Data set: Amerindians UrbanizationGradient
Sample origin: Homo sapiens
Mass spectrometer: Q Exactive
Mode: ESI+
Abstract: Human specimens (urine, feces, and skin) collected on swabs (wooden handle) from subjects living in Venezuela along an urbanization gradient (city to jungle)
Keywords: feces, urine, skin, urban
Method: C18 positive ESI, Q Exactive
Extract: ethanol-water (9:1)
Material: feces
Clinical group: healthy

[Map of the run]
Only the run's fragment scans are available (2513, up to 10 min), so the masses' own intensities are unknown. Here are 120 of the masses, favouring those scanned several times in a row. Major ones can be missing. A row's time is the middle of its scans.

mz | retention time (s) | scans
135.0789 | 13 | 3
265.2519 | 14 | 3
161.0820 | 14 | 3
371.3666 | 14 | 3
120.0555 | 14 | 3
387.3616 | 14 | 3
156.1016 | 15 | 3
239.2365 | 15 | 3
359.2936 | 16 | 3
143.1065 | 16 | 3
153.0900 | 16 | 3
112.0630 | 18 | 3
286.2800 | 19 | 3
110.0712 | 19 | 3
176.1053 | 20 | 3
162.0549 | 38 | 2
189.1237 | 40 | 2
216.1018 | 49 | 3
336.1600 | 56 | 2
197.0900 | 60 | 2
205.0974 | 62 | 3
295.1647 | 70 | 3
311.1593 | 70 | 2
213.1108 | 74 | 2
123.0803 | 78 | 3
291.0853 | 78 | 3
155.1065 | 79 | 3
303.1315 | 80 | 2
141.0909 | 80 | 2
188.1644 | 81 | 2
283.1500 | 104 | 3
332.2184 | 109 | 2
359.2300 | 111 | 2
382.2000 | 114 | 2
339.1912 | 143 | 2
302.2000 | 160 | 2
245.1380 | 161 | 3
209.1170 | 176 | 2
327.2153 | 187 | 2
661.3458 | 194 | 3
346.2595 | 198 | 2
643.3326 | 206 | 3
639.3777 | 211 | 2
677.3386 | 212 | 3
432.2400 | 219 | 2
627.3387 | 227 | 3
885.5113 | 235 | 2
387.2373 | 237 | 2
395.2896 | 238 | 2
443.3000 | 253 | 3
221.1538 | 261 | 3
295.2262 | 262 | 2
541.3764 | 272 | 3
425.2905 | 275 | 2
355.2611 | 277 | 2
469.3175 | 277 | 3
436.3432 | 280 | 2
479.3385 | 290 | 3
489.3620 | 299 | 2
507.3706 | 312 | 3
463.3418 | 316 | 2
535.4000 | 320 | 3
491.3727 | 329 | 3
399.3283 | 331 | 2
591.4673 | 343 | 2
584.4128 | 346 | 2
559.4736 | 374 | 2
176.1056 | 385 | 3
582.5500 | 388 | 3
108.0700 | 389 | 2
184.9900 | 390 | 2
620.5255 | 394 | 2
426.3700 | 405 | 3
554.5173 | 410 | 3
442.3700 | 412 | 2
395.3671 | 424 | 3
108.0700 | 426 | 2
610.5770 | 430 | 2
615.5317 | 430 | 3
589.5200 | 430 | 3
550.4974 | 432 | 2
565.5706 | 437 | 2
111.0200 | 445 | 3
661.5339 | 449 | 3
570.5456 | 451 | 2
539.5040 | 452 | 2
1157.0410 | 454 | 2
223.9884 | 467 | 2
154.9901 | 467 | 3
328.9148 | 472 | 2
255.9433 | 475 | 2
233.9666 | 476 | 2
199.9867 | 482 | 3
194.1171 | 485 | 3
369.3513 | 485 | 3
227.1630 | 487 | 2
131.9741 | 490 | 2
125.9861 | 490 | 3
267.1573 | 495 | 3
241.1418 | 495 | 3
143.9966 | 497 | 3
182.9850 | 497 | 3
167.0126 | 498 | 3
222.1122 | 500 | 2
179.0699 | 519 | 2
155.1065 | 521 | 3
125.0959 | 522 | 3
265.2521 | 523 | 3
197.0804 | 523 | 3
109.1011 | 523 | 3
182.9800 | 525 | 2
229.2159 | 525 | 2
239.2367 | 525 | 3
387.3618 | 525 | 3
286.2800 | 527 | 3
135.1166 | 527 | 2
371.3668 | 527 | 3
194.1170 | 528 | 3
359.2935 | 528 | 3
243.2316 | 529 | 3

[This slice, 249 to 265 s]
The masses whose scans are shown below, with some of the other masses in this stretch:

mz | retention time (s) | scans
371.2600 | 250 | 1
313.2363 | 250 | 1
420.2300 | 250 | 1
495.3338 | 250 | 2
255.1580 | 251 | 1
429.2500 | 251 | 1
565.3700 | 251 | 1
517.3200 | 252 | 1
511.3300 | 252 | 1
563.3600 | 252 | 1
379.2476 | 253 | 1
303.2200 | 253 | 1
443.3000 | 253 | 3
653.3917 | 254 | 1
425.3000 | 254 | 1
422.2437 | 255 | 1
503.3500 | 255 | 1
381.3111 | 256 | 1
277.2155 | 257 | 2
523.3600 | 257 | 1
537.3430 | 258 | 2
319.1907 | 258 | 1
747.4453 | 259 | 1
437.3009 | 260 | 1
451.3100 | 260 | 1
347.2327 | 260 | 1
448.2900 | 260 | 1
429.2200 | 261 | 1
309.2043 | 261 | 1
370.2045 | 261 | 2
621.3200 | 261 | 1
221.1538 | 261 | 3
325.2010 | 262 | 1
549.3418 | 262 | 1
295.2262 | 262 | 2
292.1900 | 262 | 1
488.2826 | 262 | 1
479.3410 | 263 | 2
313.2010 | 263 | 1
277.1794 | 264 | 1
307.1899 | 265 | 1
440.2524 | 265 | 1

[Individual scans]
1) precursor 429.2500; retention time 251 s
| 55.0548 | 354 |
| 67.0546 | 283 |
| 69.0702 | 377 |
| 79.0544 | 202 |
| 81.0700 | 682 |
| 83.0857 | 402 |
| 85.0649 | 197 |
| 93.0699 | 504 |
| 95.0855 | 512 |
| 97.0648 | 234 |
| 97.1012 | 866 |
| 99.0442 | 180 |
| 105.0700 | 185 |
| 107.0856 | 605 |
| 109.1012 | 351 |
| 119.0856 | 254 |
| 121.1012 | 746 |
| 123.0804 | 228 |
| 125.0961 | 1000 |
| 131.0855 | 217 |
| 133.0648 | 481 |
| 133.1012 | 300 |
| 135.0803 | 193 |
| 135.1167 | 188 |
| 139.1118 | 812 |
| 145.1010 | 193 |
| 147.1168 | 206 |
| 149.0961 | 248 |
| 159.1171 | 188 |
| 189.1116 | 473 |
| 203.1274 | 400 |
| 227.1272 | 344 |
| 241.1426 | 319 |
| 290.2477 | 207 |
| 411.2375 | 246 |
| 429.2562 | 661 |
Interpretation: By mass alone: 107.0856 C8H11+, 97.1012 C7H13+, 95.0855 C7H11+, 93.0699 C7H9+, 81.0700 C6H9+. Candidate ion formulas, none certain: C22H37O8+ 0.35; C23H33N4O4+ 0.08. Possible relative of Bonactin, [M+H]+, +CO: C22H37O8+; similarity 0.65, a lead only.

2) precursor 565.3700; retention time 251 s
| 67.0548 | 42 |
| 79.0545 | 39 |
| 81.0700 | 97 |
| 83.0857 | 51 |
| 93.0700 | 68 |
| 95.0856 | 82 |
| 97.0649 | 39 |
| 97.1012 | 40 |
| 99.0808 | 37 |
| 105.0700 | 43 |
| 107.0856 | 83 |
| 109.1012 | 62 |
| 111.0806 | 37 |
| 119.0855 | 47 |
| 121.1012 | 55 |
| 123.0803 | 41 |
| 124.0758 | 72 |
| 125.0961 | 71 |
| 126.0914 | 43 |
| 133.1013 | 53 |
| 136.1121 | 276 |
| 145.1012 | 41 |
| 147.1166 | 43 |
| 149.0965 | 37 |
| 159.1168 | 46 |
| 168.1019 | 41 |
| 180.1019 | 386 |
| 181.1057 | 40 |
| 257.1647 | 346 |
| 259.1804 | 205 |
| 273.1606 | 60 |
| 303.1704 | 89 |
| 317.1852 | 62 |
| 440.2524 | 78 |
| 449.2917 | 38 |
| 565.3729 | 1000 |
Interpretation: By mass alone: 136.1121 C9H14N+, 107.0856 C8H11+, 95.0856 C7H11+, 93.0700 C7H9+, 81.0700 C6H9+.

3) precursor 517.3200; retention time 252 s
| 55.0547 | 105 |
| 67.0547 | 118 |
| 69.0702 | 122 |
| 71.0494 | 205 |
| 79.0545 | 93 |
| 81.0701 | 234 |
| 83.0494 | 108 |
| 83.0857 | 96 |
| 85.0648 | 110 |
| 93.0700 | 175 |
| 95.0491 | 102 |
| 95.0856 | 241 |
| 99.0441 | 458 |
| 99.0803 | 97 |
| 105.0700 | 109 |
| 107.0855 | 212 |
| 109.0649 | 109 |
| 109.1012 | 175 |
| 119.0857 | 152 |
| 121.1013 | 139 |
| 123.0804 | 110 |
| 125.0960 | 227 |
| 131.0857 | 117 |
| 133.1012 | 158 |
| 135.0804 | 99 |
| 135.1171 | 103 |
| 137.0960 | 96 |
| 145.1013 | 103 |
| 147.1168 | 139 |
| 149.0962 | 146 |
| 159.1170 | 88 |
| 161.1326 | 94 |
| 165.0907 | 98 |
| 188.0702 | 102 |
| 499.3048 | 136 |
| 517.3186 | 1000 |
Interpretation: By mass alone: 109.1012 C8H13+, 107.0855 C8H11+, 95.0856 C7H11+, 93.0700 C7H9+, 81.0701 C6H9+.

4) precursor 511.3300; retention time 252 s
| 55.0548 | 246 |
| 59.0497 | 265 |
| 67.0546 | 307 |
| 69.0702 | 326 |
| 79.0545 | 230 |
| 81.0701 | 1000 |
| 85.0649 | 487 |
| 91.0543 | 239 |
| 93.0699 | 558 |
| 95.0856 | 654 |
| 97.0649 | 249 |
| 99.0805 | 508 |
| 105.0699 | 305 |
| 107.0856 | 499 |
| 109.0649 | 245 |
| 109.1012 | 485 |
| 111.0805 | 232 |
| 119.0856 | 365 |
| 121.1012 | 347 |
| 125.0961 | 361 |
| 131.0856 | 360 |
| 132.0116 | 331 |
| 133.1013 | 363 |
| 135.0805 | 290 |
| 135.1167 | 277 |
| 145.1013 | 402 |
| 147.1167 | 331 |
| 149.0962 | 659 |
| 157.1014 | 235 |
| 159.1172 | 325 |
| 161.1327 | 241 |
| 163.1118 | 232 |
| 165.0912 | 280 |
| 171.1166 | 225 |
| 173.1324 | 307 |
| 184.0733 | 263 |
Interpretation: Level 3: C28H46O8 | [M+H]+ | CC(CC(O)C(C)(O)C1CCC2(O)C3=CC(=O)C4CC(O)C(O)CC4(C)C3CCC12C)C(C)(O)CO or isomer. Belongs to Lipids and lipid-like molecules / Steroids and steroid derivatives.

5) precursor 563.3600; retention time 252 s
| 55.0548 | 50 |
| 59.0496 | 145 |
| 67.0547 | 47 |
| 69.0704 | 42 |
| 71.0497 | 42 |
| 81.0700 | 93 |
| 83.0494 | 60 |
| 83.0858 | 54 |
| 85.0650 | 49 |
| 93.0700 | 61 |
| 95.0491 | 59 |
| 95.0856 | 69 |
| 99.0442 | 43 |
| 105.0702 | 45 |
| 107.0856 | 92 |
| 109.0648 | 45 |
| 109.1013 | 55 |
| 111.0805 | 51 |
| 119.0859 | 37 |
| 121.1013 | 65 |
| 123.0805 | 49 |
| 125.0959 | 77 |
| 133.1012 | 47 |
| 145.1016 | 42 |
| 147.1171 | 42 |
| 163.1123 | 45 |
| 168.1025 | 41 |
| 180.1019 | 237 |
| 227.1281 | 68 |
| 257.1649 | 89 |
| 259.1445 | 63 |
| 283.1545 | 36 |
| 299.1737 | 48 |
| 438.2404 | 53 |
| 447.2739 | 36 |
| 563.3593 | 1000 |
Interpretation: By mass alone: 107.0856 C8H11+, 95.0856 C7H11+, 93.0700 C7H9+, 81.0700 C6H9+, 59.0496 C3H7O+.

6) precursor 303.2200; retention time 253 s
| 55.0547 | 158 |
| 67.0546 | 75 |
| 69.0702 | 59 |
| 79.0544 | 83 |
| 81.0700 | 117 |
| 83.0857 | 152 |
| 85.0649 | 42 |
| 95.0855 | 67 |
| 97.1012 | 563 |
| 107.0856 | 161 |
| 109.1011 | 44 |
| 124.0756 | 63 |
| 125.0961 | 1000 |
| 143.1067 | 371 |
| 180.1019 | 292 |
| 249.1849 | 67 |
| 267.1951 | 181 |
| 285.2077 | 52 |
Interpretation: By mass alone: 97.1012 C7H13+, 83.0857 C6H11+, 81.0700 C6H9+, 79.0544 C6H7+, 55.0547 C4H7+.

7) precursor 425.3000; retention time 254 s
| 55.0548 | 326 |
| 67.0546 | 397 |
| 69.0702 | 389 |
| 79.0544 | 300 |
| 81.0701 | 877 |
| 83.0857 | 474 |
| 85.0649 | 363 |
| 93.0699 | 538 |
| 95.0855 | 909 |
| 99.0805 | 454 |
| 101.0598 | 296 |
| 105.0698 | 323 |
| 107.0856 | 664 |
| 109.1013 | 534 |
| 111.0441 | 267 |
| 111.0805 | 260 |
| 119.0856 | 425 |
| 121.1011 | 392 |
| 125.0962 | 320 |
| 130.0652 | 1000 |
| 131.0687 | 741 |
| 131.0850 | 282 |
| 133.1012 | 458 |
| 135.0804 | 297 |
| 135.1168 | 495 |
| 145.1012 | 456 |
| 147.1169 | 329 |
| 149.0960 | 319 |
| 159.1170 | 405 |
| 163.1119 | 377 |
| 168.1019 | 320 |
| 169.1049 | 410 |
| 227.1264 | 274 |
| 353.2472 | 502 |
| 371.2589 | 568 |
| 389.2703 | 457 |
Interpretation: Tentative composition C23H41N2O5+. Another ion of the same compound would help confirm this.

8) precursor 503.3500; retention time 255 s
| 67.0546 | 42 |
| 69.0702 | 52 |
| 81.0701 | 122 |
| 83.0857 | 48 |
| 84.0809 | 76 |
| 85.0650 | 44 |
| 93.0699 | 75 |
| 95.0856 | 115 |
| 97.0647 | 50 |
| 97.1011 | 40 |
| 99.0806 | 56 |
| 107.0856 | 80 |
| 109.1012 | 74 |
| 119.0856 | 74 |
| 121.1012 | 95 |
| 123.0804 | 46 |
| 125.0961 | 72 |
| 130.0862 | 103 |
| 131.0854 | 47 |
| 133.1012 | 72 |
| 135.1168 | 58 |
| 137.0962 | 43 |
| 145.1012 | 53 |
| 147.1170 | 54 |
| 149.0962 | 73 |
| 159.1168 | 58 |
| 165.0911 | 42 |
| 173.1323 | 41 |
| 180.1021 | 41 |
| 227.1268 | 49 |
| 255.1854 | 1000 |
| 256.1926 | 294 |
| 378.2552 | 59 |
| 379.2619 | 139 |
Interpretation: By mass alone: 107.0856 C8H11+, 95.0856 C7H11+, 93.0699 C7H9+, 84.0809 C5H10N+, 81.0701 C6H9+. Candidate ion formulas, none certain: C26H51N2O5S+ 0.39.

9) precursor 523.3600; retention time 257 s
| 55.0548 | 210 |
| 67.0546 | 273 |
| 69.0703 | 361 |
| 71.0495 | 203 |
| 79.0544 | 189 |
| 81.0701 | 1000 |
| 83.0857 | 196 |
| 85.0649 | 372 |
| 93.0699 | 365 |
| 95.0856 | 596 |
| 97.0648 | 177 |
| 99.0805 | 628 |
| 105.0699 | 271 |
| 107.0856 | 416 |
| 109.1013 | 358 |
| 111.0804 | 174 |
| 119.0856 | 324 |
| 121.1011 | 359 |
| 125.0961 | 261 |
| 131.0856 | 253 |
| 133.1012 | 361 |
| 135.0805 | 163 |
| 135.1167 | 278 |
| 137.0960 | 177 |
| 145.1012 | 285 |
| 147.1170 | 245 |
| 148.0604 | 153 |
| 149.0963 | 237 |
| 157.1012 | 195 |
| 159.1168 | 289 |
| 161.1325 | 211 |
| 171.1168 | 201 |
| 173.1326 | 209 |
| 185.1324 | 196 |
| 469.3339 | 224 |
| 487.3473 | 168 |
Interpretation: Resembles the [M+H]+ spectrum of 2alpha,3beta,12alpha,21,24(R),25-Hexahydroxylanost-8-ene (CC(C)(O)C(O)CCC(CO)C1CCC2(C)C3=C(CC(O)C12C)C1(C)CC(O)C(O)C(C)(C)C1CC3, m/z 509.3837); the precursor differs by +O -H2. That gives C30H50O7 ([M+H]+). The scaffold is a hypothesis.

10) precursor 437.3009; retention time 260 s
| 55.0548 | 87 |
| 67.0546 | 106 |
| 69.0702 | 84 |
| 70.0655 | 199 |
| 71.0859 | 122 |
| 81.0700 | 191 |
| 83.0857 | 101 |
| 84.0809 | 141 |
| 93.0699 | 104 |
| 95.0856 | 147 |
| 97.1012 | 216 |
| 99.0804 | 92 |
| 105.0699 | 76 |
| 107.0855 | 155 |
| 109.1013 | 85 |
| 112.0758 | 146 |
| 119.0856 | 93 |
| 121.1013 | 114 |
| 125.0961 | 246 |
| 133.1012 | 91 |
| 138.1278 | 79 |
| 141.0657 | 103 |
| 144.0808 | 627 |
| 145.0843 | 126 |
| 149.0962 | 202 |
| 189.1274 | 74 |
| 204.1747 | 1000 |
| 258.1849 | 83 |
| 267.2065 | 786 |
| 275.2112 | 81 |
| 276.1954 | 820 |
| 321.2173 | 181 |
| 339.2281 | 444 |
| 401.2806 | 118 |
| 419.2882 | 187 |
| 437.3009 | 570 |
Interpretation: Mass differences fit 2 H2O to 401.2806. C24H41N2O5+; most likely C24H40N2O5 as [M+H]+. No structure assigned.

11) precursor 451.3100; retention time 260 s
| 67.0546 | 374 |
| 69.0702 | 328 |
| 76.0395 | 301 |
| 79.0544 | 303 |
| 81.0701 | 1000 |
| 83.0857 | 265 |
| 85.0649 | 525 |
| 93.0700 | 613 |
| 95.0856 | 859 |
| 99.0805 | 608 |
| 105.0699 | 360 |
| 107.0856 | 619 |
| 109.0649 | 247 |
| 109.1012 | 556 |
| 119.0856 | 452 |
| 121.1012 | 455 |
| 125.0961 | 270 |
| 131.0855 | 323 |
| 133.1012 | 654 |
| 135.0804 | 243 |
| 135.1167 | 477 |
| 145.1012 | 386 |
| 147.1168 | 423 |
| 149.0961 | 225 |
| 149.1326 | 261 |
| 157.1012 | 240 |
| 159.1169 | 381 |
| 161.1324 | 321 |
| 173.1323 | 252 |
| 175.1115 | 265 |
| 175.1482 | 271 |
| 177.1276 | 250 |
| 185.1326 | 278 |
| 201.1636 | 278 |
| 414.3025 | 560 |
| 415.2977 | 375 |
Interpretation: By mass alone: 109.1012 C8H13+, 107.0856 C8H11+, 95.0856 C7H11+, 93.0700 C7H9+, 81.0701 C6H9+.

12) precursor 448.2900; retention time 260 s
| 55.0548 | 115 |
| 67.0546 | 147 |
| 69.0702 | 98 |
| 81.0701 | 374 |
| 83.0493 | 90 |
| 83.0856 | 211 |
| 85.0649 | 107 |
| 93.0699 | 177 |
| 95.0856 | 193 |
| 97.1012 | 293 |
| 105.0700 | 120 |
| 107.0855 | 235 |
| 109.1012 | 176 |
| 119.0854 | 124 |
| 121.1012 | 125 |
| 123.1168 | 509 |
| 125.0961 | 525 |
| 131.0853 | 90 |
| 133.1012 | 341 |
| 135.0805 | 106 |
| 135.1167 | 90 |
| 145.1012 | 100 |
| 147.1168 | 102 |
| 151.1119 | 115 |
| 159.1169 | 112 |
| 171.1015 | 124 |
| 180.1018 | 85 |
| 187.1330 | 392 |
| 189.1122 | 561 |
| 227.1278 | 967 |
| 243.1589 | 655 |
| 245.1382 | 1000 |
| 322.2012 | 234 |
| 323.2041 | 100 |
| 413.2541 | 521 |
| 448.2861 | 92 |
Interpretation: Mass differences fit H2O + NH3 to 413.2541. Tentative composition C22H42NO8+.

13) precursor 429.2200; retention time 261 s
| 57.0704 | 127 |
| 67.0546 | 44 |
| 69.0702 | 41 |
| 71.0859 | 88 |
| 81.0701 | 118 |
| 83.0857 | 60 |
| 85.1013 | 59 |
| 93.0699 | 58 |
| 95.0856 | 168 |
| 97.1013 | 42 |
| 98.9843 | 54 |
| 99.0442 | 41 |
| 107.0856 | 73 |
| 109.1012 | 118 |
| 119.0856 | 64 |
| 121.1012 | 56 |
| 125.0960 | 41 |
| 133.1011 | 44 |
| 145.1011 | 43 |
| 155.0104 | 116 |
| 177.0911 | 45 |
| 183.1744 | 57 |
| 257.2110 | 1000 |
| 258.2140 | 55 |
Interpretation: Tentatively the lipid LPG 12:0 (C18H37O9P, [M+H]+).

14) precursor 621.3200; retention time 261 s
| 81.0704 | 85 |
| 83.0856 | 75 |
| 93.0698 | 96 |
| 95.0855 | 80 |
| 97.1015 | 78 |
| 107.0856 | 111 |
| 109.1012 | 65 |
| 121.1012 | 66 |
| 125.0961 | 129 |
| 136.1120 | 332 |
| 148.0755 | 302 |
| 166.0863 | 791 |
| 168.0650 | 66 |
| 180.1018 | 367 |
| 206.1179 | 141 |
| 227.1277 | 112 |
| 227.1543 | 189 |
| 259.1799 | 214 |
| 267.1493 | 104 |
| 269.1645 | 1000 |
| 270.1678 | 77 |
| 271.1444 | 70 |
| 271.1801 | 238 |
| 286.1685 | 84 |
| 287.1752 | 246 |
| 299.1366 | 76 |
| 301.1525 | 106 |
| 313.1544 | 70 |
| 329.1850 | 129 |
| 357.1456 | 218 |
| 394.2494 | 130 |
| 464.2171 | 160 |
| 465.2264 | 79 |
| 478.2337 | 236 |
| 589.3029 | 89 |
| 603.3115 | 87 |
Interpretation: By mass alone: 136.1120 C9H14N+, 107.0856 C8H11+, 95.0855 C7H11+, 93.0698 C7H9+, 81.0704 C6H9+.

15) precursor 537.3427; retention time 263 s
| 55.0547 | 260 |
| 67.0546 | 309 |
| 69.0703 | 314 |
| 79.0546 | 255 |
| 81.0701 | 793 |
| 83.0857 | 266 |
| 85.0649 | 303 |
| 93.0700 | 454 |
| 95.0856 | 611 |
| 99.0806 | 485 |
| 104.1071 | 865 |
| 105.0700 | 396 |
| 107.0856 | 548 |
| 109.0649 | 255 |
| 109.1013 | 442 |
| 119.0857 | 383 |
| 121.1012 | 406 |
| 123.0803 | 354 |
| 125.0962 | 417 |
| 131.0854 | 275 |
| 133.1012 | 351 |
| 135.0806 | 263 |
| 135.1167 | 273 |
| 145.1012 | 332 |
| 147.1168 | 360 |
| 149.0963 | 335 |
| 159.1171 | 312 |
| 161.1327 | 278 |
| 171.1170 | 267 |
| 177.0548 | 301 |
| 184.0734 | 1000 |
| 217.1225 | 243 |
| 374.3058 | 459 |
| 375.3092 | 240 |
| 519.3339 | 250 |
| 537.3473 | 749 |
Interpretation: Mass differences fit H2O to 519.3339. By mass alone: 107.0856 C8H11+, 104.1071 C5H14NO+, 95.0856 C7H11+, 93.0700 C7H9+, 81.0701 C6H9+. Possible markers: 104.1071 (choline). Candidate ion formulas, none certain: C31H45N4O4+ 0.17.

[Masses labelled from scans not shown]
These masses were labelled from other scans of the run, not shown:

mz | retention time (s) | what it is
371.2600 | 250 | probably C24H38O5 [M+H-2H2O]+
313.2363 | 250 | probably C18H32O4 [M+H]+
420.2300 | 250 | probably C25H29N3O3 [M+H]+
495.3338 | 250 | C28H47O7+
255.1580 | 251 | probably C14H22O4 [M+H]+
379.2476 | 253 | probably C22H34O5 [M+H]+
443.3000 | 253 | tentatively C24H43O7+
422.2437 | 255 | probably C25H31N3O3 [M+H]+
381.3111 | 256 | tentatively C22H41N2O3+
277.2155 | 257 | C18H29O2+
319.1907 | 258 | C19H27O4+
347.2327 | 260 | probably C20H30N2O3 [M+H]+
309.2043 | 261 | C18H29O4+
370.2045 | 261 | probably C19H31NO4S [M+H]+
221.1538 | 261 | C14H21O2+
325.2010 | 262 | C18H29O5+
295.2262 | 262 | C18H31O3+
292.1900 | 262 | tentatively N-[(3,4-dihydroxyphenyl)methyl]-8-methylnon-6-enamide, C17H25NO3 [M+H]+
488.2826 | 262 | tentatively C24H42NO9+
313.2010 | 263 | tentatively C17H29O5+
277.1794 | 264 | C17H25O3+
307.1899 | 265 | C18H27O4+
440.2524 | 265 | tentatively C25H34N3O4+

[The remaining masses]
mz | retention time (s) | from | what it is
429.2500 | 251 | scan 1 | not assigned
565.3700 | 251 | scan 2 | not assigned
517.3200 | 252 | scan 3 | not assigned
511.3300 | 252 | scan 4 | tentatively CC(CC(O)C(C)(O)C1CCC2(O)C3=CC(=O)C4CC(O)C(O)CC4(C)C3CCC12C)C(C)(O)CO or an isomer, C28H46O8 [M+H]+
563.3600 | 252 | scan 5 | not assigned
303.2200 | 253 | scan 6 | not assigned
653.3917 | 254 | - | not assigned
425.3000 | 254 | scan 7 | tentatively C23H41N2O5+
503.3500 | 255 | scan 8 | not assigned
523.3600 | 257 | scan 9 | probably C30H50O7 [M+H]+
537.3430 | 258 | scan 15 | not assigned
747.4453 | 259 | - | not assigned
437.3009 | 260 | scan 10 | probably C24H40N2O5 [M+H]+
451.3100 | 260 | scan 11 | not assigned
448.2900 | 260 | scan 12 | tentatively C22H42NO8+
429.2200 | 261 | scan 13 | tentatively LPG 12:0, C18H37O9P [M+H]+
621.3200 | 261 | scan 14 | not assigned
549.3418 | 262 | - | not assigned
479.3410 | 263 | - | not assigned